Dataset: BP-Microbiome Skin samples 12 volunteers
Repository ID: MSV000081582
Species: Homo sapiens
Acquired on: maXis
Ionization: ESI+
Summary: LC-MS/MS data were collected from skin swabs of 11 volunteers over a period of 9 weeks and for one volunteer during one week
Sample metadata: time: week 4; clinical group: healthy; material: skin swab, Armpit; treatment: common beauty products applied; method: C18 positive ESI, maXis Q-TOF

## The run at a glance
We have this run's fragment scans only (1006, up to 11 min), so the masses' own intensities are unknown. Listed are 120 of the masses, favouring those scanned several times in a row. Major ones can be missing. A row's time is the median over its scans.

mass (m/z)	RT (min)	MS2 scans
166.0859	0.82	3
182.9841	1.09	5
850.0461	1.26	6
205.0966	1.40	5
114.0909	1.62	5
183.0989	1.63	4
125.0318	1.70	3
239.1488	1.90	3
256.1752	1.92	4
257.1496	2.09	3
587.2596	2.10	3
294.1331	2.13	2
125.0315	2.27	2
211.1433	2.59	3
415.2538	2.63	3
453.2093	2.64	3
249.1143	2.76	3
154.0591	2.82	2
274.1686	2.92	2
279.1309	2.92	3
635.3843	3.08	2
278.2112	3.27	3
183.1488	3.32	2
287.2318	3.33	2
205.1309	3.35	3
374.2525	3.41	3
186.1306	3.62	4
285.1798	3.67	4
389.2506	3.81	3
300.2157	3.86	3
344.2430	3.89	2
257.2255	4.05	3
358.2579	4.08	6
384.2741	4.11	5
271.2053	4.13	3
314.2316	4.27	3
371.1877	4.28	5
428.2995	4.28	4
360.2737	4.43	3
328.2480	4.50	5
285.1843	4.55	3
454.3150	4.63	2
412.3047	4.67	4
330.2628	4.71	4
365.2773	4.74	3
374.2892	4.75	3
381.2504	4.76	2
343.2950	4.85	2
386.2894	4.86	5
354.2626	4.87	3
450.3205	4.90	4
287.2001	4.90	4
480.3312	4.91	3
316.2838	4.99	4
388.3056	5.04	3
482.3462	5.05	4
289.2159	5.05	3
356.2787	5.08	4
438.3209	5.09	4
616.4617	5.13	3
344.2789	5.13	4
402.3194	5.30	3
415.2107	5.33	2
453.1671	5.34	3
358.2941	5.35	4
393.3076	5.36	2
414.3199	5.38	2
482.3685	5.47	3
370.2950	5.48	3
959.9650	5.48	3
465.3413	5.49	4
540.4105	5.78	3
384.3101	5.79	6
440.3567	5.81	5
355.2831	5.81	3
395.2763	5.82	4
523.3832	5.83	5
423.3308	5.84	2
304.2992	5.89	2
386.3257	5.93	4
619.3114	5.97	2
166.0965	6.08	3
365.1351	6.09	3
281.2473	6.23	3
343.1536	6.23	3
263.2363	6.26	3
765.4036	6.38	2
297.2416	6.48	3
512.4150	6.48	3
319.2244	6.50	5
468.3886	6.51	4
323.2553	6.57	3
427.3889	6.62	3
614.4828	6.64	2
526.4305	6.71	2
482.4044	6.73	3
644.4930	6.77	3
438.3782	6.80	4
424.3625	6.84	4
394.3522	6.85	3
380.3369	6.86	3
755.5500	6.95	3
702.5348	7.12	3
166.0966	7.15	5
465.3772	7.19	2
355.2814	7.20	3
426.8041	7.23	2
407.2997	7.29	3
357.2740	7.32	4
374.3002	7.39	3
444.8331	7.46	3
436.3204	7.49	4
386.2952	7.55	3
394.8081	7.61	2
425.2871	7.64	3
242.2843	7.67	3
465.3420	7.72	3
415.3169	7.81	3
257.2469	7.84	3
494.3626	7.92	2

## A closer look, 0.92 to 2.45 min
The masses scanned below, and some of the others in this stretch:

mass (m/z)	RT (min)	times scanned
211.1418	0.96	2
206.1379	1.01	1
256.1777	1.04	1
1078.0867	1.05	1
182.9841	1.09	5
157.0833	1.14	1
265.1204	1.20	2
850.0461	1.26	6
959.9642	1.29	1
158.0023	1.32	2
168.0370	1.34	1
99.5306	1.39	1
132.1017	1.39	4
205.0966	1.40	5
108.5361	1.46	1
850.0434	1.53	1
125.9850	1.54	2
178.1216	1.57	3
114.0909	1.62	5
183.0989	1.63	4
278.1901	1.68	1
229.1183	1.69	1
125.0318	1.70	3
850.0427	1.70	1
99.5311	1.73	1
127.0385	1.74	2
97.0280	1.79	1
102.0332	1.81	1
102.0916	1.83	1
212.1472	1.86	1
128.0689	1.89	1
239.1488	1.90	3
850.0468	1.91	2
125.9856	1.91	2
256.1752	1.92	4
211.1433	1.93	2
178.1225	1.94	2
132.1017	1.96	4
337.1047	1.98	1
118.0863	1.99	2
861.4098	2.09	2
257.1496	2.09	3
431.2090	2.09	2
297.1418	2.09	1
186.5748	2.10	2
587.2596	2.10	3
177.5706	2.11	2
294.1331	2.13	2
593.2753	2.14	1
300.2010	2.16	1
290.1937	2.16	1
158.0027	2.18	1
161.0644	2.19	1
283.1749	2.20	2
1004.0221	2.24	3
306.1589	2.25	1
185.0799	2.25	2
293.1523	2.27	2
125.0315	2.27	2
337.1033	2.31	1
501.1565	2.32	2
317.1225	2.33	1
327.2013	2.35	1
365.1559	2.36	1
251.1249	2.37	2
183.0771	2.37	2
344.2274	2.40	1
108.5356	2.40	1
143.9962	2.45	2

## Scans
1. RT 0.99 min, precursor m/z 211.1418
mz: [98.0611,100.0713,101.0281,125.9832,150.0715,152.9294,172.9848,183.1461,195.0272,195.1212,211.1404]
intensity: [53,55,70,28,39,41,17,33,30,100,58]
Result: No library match. No formula scored well. Neutral losses: CO to 183.1461.

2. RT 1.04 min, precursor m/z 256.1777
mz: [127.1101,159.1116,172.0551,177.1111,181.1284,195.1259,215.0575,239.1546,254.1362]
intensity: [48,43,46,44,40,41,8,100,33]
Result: Best ion formula, uncertain: C10H26NO6+. A better scan would help confirm this.

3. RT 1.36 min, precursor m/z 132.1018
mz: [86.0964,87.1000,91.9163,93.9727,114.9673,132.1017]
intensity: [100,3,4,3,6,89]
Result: Likely formula C6H13NO2 ([M+H]+, ion C6H14NO2+). Estimated probability 0.97.
Annotated peaks: 86.0964: C5H12N+ loss of CH2O2 | 132.1017: C6H14NO2+ (precursor)
Possible structures for C6H13NO2 [M+H]+ (probability): Leucine, CC(C)CC(N)C(=O)O: 0.33 | not listed: 0.67

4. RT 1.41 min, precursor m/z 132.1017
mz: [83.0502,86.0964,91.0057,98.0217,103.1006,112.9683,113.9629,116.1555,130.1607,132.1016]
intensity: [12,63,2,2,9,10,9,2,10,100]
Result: Likely formula C6H13NO2 ([M+H]+, ion C6H14NO2+). Estimated probability 0.97. Likely class: Carboxylic acids and derivatives.
Annotated peaks: 83.0502: C5H7O+ | 86.0964: C5H12N+ loss of CH2O2 | 132.1016: C6H14NO2+ (precursor)
Possible structures for C6H13NO2 [M+H]+ (probability): Isoleucine, CCC(C)C(N)C(=O)O: 0.20 | Leucine, CC(C)CC(N)C(=O)O: 0.05 | not listed: 0.75

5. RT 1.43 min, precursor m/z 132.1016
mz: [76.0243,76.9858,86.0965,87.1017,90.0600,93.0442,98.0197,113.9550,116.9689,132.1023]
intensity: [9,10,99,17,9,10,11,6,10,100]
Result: Likely formula C6H13NO2 ([M+H]+, ion C6H14NO2+). Estimated probability 0.97. Likely class: Carboxylic acids and derivatives.
Annotated peaks: 86.0965: C5H12N+ loss of CH2O2 | 132.1023: C6H14NO2+ (precursor)
Possible structures for C6H13NO2 [M+H]+ (probability): Leucine, CC(C)CC(N)C(=O)O: 0.35 | not listed: 0.65

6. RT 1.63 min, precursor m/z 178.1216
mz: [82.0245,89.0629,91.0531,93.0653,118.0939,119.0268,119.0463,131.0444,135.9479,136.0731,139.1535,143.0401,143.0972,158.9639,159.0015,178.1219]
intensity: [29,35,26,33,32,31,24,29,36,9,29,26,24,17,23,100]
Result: Best ion formula, uncertain: C11H16NO+. A better scan would help confirm this. Much of the strong signal is not assigned to this ion.

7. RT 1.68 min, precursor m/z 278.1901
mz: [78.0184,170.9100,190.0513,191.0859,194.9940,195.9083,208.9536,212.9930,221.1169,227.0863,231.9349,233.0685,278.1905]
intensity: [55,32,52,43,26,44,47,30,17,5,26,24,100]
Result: Best ion formula, uncertain: C20H24N+. A better scan would help confirm this. Much of the strong signal is not assigned to this ion.

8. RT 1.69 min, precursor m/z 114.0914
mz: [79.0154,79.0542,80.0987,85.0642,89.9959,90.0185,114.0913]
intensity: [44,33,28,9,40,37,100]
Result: Best ion formula, uncertain: C6H12NO+.

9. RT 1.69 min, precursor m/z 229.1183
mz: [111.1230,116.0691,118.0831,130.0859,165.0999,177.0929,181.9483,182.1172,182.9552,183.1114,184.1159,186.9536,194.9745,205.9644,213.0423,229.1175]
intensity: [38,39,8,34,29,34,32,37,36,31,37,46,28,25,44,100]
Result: The ion is C10H17N2O4+. A better scan would help confirm this.

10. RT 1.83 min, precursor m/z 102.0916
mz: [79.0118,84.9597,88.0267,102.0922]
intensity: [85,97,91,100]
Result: Best ion formula, uncertain: C5H12NO+. Much of the strong signal is not assigned to this ion.

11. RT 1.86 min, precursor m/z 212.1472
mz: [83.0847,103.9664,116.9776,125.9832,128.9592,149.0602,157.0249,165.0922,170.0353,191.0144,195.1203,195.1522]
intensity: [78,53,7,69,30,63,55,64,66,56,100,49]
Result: Best ion formula, uncertain: C12H22NS+. Much of the strong signal is not assigned to this ion.

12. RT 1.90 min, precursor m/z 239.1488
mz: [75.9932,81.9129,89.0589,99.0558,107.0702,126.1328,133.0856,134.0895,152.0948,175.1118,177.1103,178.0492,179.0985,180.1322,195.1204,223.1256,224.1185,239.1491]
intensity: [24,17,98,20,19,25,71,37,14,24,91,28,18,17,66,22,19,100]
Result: [M+H]+ of C10H22O6; best candidate, uncertain: pentaethylene glycol, OCCOCCOCCOCCOCCO.

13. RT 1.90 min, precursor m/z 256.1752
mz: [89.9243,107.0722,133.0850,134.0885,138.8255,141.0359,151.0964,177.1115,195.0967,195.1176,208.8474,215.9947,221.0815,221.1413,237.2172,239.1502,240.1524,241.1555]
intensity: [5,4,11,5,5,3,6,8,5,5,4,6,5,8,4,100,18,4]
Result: Comes out with scan 12, and together they fit one molecule, C10H22O6, as [M+H]+ there and [M+NH4]+ here. Likely pentaethylene glycol, OCCOCCOCCOCCOCCO (C10H22O6, [M+NH4]+). A better scan would help confirm this. Estimated probability 0.82.
Annotated peaks: 133.0850: C6H13O3+ (*CCOCCOCCO) | 151.0964: C6H15O4+ (*OCCOCCOCCO) | 177.1115: C8H17O4+ (*CCOCCOCCOCCO) | 239.1502: C10H23O6+ loss of NH3
Possible structures for C10H22O6 [M+NH4]+ (probability): pentaethylene glycol, OCCOCCOCCOCCOCCO: 0.82 | not listed: 0.18

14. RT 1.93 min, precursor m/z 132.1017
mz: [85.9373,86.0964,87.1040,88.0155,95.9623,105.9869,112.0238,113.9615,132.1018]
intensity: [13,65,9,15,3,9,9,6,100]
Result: Likely formula C6H13NO2 ([M+H]+, ion C6H14NO2+). Estimated probability 0.95. Likely class: Carboxylic acids and derivatives.
Annotated peaks: 86.0964: C5H12N+ loss of CH2O2 | 132.1018: C6H14NO2+ (precursor)
Possible structures for C6H13NO2 [M+H]+ (probability): Leucine, CC(C)CC(N)C(=O)O: 0.29 | Isoleucine, CCC(C)C(N)C(=O)O: 0.07 | not listed: 0.64

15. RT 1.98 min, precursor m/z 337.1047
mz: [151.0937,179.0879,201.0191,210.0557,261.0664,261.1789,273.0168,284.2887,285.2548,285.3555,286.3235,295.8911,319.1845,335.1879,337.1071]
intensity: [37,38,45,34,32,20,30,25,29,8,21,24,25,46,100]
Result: Best ion formula, uncertain: C18H18NaO5+. This ion alone may not settle the call. Much of the strong signal is not assigned to this ion.

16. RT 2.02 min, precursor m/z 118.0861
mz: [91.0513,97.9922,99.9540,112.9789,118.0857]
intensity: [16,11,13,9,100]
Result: Best ion formula, uncertain: C5H12NO2+.

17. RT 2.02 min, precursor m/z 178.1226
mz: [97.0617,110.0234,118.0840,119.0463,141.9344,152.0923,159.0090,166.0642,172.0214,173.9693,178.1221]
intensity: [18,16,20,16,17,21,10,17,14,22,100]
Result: Best ion formula, uncertain: C11H16NO+. A better scan would help confirm this. Much of the strong signal is not assigned to this ion.

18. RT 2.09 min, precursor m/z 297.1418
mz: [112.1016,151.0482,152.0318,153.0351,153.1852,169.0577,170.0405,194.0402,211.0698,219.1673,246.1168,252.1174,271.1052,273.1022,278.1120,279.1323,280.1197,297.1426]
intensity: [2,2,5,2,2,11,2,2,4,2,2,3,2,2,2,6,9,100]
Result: Best ion formula, uncertain: C12H22N2NaO5+.

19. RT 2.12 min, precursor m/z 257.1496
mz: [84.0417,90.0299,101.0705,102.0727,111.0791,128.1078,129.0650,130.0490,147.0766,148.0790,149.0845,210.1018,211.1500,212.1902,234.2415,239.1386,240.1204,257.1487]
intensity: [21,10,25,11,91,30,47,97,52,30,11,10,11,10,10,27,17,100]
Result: Likely formula C12H20N2O4 ([M+H]+, ion C12H21N2O4+). Estimated probability 0.91. Likely class: Carboxylic acids and derivatives.
Annotated peaks: 101.0705: C4H9N2O+ loss of C8H12O3 | 111.0791: C7H11O+ loss of C5H10N2O3 | 128.1078: C7H14NO+ loss of C5H7NO3 | 129.0650: C5H9N2O2+ loss of C7H12O2 | 130.0490: C5H8NO3+ loss of C7H13NO | 147.0766: C5H11N2O3+ loss of C7H10O | 239.1386: C12H19N2O3+ loss of H2O | 257.1487: C12H21N2O4+ (precursor)

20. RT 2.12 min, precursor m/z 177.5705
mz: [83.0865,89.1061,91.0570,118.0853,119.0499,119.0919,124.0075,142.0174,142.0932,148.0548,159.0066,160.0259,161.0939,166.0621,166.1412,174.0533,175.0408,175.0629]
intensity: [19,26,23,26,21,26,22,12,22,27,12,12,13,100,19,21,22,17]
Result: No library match. No formula scored well.

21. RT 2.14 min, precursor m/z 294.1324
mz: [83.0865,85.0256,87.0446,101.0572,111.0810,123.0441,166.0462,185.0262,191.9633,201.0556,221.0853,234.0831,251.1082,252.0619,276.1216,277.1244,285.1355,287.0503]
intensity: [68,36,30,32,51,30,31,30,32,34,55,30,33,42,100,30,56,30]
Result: Best ion formula, uncertain: C15H20NO5+. A better scan would help confirm this. Much of the strong signal is not assigned to this ion.

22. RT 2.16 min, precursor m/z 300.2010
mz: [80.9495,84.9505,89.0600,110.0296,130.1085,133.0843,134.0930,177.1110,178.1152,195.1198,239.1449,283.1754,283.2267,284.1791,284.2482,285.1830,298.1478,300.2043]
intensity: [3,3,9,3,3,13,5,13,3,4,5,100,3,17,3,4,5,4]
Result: Best ion formula, uncertain: C12H30NO7+. This ion alone may not settle the call. Estimated probability 0.53.
Annotated peaks: 89.0600: C4H9O2+ | 133.0843: C6H13O3+ | 283.1754: C12H27O7+ loss of NH3 | 300.2043: C12H30NO7+ (precursor)

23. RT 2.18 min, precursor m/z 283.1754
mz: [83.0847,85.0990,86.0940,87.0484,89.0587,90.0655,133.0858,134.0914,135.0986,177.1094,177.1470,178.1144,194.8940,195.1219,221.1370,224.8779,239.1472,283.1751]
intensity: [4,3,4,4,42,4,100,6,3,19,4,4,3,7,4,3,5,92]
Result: Best structure, with high confidence: Hexaethylene glycol, OCCOCCOCCOCCOCCOCCO (C12H26O7, [M+H]+). Estimated probability 0.94. Likely class: Organooxygen compounds.
Annotated peaks: 89.0587: C4H9O2+ (*CCOCCO) | 133.0858: C6H13O3+ (*CCOCCOCCO) | 195.1219: C8H19O5+ (*OCCOCCOCCOCCO) | 221.1370: C10H21O5+ (*CCOCCOCCOCCOCCO) | 239.1472: C10H23O6+ loss of C2H4O | 283.1751: C12H27O7+ (precursor)
Possible structures for C12H26O7 [M+H]+ (probability): Hexaethylene glycol, OCCOCCOCCOCCOCCOCCO: 0.94 | not listed: 0.06

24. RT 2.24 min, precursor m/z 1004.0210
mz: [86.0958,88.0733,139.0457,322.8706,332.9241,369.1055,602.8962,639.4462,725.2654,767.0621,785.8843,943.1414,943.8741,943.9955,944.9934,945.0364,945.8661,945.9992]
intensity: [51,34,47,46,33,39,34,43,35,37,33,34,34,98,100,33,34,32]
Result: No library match. No formula scored well. Neutral losses: C2H4O2 to 943.9955. Fragments with one fitting formula: 86.0958 C5H12N+.

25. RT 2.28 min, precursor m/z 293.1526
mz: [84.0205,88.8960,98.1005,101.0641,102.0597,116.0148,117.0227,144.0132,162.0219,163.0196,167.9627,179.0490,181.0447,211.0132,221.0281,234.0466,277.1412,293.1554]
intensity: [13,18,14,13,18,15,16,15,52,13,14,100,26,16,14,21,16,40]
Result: Best ion formula, uncertain: C12H25N2O4S+.

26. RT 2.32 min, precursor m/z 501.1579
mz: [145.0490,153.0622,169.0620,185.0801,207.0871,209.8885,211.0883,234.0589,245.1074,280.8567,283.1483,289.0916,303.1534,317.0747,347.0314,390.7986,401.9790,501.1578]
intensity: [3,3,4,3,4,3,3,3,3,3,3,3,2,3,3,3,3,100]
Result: The ion is C20H30NaO13+. This ion alone may not settle the call.

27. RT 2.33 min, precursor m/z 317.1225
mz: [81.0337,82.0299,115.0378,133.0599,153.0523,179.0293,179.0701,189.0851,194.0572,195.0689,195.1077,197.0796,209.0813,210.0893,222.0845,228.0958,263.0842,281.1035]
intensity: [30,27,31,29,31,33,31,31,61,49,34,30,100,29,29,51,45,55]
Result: Best ion formula, uncertain: C14H21O8+. A better scan would help confirm this. Much of the strong signal is not assigned to this ion.

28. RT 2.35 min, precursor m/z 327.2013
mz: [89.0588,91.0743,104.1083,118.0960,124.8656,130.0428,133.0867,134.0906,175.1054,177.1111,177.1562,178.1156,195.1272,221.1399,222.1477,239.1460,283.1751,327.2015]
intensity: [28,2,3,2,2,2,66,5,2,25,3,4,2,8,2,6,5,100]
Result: Best structure, with high confidence: heptaethylene glycol, OCCOCCOCCOCCOCCOCCOCCO (C14H30O8, [M+H]+). Estimated probability 0.93. Likely class: Organooxygen compounds.
Annotated peaks: 89.0588: C4H9O2+ (*CCOCCO) | 133.0867: C6H13O3+ (*CCOCCOCCO) | 177.1111: C8H17O4+ (*CCOCCOCCOCCO) | 221.1399: C10H21O5+ (*CCOCCOCCOCCOCCO) | 283.1751: C12H27O7+ loss of C2H4O | 327.2015: C14H31O8+ (precursor)
Possible structures for C14H30O8 [M+H]+ (probability): heptaethylene glycol, OCCOCCOCCOCCOCCOCCOCCO: 0.93 | not listed: 0.07

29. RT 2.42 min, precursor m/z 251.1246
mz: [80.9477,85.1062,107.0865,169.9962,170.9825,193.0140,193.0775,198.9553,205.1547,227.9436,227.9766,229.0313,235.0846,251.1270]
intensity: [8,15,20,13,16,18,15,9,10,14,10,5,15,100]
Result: Best ion formula, uncertain: C12H20NaO4+. A better scan would help confirm this.

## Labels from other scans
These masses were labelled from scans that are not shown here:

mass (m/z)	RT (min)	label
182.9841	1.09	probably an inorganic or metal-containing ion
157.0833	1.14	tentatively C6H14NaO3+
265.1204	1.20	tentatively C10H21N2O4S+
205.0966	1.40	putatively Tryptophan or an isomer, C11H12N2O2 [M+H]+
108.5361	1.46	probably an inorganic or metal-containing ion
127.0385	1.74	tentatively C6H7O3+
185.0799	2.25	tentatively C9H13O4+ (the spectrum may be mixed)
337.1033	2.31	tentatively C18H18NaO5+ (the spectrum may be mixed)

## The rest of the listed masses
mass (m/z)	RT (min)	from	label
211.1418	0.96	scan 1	unknown
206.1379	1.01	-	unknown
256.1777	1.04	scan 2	tentatively C10H26NO6+
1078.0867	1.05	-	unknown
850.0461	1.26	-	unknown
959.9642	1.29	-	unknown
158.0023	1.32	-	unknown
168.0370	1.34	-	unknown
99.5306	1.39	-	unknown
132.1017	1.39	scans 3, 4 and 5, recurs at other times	probably C6H13NO2 [M+H]+ (perhaps background, or a peak's tail)
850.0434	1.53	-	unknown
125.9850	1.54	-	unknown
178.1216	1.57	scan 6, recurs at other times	tentatively C11H16NO+ (the spectrum may be mixed) (perhaps background, or a peak's tail)
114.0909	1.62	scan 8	tentatively C6H12NO+
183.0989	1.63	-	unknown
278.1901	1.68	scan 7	tentatively C20H24N+ (the spectrum may be mixed)
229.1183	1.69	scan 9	probably C10H17N2O4+
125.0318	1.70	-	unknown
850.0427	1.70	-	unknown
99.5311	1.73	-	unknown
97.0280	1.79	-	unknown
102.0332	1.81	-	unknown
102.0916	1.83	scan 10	tentatively C5H12NO+ (the spectrum may be mixed)
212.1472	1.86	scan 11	tentatively C12H22NS+ (the spectrum may be mixed)
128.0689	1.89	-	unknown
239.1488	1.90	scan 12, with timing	probably [M+H]+ of the molecule that gives 256.1752 (likely pentaethylene glycol), usually a lab contaminant
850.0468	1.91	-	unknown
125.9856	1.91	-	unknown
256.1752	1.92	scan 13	likely pentaethylene glycol, C10H22O6 [M+NH4]+, usually a lab contaminant
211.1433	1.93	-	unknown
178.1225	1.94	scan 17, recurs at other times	tentatively C11H16NO+ (the spectrum may be mixed) (perhaps background, or a peak's tail)
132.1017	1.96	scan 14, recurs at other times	probably C6H13NO2 [M+H]+ (perhaps background, or a peak's tail)
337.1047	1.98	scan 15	tentatively C18H18NaO5+ (the spectrum may be mixed)
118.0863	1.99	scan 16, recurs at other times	tentatively C5H12NO2+ (perhaps background, or a peak's tail)
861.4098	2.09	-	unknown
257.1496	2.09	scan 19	probably C12H20N2O4 [M+H]+
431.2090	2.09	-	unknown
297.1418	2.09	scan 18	tentatively C12H22N2NaO5+
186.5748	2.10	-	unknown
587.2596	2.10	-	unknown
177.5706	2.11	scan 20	unknown
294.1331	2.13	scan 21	tentatively C15H20NO5+ (the spectrum may be mixed)
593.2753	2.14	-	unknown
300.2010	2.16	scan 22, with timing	probably [M+NH4]+ of the molecule that gives 283.1749 (Hexaethylene glycol), usually a lab contaminant
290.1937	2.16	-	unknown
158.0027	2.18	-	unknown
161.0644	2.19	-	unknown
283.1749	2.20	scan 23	Hexaethylene glycol, C12H26O7 [M+H]+, usually a lab contaminant
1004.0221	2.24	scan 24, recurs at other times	unknown (perhaps background, or a peak's tail)
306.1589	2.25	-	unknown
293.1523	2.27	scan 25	tentatively C12H25N2O4S+
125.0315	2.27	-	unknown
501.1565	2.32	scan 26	probably C20H30NaO13+
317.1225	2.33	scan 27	tentatively C14H21O8+ (the spectrum may be mixed)
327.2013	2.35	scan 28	heptaethylene glycol, C14H30O8 [M+H]+, usually a lab contaminant
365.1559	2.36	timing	probably [M+K]+ of the molecule that gives 327.2013 (heptaethylene glycol), usually a lab contaminant
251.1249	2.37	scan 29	tentatively C12H20NaO4+
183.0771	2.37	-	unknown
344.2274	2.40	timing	probably [M+NH4]+ of the molecule that gives 327.2013 (heptaethylene glycol), usually a lab contaminant
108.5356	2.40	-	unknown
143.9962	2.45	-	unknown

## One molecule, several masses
- At 1.92 min, 2 masses probably come from one molecule, likely pentaethylene glycol (C10H22O6), usually a lab contaminant: 256.1752 [M+NH4]+ and 239.1488 [M+H]+.
- At 2.20 min, 2 masses probably come from one molecule, Hexaethylene glycol (C12H26O7), usually a lab contaminant: 283.1749 [M+H]+ and 300.2010 [M+NH4]+.
- At 2.35 min, 3 masses probably come from one molecule, heptaethylene glycol (C14H30O8), usually a lab contaminant: 327.2013 [M+H]+, 344.2274 [M+NH4]+ and 365.1559 [M+K]+.